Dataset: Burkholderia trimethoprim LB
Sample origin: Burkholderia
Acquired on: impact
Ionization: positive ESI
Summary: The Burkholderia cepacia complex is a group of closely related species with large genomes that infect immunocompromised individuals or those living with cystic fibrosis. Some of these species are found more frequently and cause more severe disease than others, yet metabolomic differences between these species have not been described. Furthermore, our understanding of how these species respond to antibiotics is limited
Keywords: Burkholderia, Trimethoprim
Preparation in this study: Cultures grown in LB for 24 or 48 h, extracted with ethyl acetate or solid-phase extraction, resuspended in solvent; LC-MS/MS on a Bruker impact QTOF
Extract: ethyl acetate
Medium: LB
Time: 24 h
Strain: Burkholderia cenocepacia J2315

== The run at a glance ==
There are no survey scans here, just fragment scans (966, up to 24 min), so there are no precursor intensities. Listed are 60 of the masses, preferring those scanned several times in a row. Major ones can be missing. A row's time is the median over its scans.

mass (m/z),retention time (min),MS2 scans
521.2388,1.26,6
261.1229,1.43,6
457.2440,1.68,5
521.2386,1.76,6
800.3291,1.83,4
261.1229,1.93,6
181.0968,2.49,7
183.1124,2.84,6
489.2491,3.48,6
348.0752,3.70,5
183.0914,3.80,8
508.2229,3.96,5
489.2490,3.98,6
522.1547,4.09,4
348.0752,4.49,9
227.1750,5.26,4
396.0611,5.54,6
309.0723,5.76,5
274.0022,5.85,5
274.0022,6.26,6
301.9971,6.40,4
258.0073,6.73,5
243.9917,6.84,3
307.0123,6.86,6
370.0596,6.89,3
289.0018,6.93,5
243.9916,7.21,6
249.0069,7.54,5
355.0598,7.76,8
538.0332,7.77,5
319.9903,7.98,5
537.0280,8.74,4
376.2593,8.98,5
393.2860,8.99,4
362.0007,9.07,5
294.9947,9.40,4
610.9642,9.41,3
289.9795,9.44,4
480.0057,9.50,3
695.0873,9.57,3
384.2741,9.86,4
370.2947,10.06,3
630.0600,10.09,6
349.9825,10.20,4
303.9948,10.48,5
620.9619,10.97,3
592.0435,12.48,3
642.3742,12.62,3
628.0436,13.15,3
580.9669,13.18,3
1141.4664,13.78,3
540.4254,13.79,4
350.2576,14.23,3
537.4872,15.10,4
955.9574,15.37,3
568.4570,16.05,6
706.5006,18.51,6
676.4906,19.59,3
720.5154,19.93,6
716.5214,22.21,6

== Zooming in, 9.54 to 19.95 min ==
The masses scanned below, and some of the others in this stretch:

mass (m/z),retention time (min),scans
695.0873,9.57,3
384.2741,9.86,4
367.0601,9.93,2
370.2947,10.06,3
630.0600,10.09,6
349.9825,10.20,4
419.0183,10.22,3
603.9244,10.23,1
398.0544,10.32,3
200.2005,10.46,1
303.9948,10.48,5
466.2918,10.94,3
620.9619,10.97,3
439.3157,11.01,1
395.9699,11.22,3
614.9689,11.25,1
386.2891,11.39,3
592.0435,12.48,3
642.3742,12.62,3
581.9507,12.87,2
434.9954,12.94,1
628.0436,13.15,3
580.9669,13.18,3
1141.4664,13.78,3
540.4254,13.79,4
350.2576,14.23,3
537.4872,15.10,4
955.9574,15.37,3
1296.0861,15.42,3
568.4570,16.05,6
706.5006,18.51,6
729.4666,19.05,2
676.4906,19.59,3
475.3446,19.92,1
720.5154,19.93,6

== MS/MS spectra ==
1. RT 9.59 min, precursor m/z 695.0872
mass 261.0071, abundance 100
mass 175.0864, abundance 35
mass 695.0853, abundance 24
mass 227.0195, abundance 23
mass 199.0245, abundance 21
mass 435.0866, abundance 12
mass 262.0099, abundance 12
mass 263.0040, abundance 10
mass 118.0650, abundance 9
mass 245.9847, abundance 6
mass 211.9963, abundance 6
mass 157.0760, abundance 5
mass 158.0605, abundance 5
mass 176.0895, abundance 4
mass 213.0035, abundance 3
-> Fragments with one fitting formula: 157.0760 C10H9N2+, 118.0650 C8H8N+. Formula: undetermined. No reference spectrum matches.

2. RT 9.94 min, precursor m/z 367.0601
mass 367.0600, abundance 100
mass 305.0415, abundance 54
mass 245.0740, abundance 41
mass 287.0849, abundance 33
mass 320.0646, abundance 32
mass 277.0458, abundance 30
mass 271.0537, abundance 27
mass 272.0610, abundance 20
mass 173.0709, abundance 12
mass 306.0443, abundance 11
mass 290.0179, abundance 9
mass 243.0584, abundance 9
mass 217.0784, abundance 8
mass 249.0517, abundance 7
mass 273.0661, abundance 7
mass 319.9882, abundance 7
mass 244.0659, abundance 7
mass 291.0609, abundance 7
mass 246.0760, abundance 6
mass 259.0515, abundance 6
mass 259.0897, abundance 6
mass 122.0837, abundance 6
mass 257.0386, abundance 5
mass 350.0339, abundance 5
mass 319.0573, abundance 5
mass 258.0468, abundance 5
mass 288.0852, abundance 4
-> Assigned product ions: 305.0415 C14H13N2O2S2+, 245.0740 C13H13N2OS+. C16H19N2O2S3+; most likely C16H18N2O2S3 as [M+H]+. No structure assigned. Estimated probability 0.76.

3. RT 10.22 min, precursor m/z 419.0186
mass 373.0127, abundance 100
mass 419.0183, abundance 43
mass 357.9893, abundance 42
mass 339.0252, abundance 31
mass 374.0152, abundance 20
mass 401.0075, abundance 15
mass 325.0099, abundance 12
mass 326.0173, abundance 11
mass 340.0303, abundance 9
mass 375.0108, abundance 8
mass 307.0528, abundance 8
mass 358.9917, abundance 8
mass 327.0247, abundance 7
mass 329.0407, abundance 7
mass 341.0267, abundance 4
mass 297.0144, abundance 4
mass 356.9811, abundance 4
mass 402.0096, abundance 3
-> Mass differences fit H2O to 401.0075, CH2O2 to 373.0127. Formula: undetermined. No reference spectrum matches.

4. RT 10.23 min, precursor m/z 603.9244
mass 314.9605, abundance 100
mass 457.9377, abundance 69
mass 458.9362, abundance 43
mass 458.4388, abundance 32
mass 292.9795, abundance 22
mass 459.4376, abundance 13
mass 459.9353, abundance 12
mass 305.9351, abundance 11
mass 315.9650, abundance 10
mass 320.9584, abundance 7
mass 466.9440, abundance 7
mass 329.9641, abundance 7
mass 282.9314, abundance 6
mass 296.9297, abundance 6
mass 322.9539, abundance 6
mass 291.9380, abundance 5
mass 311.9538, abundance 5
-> Likely inorganic or metal-containing ion. Estimated probability 0.80.

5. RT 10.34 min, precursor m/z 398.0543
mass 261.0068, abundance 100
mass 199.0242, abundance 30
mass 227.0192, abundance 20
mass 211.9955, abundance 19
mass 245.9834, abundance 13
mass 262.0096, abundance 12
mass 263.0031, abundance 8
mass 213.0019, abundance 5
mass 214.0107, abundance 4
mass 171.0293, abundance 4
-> Formula candidates: C15H16F3KN3O2S+ 0.51; C16H16NO9S+ 0.18. Top candidate: [M+K]+ of C15H16F3N3O2S. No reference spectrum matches.

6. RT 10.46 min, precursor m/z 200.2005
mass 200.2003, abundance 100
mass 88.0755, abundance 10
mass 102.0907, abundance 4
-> [M+H]+ of C12H25NO; a weak lead is Dodecanamide, CCCCCCCCCCCC(N)=O or something close to it. Estimated probability 0.60.

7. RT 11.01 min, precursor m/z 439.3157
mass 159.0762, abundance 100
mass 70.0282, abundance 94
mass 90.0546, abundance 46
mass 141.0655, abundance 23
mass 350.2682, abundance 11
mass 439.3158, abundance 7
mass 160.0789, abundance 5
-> Best ion formula, uncertain: C24H43N2O5+. Estimated probability 0.60.

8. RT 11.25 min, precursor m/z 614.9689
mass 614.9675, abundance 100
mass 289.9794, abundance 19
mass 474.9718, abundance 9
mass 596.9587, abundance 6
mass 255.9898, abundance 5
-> Likely inorganic or metal-containing ion. Estimated probability 0.80.

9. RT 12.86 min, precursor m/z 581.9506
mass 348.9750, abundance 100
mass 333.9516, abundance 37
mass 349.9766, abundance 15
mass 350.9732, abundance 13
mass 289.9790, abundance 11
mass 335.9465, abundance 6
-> Likely inorganic or metal-containing ion. Estimated probability 0.80.

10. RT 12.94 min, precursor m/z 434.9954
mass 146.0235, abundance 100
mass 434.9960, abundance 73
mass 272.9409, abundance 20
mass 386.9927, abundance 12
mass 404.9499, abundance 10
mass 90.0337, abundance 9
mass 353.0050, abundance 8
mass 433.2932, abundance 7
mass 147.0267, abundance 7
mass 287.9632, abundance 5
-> Mass differences fit CH4S to 386.9927. Fragments with one fitting formula: 90.0337 C6H4N+. Formula: undetermined. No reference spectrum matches.

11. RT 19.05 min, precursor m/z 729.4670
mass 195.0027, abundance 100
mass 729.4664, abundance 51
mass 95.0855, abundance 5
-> C37H71NaO10P+; most likely C37H71O10P as [M+Na]+. No structure assigned. Estimated probability 1.00. Likely class: Glycerophospholipids.

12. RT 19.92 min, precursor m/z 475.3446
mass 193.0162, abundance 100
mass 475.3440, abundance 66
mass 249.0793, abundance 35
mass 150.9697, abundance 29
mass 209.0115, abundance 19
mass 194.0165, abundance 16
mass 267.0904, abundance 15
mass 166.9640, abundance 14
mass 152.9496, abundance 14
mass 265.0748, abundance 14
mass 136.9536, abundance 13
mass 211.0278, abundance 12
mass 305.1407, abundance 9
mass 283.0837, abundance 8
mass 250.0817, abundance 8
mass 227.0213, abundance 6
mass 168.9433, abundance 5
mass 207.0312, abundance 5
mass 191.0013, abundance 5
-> Formula candidates: C26H51O5S+ 0.18. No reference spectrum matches.

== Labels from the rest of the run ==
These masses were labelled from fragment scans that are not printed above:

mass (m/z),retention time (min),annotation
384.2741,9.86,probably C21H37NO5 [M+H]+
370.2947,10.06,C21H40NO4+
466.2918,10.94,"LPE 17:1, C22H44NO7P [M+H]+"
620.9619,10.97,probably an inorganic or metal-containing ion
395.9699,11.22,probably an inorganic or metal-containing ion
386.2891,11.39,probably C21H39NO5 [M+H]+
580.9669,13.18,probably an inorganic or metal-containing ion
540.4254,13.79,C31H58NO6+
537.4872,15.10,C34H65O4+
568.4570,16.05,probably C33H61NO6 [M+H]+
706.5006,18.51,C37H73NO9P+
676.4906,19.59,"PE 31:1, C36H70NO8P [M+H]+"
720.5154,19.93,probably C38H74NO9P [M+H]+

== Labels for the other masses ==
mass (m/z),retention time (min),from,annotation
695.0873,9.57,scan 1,not assigned
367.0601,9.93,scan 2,probably C16H18N2O2S3 [M+H]+
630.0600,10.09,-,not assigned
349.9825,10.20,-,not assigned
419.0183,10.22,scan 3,not assigned
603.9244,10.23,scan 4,probably an inorganic or metal-containing ion
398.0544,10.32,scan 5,not assigned
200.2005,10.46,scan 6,"tentatively Dodecanamide or an isomer, C12H25NO [M+H]+, usually a lab contaminant"
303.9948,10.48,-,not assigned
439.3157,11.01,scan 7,tentatively C24H43N2O5+
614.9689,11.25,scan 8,probably an inorganic or metal-containing ion
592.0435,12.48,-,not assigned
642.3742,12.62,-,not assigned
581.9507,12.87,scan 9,probably an inorganic or metal-containing ion
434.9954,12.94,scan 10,not assigned
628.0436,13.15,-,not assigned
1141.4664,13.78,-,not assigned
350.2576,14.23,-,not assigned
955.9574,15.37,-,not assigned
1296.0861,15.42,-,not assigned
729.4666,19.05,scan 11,probably C37H71O10P [M+Na]+
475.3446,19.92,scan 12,not assigned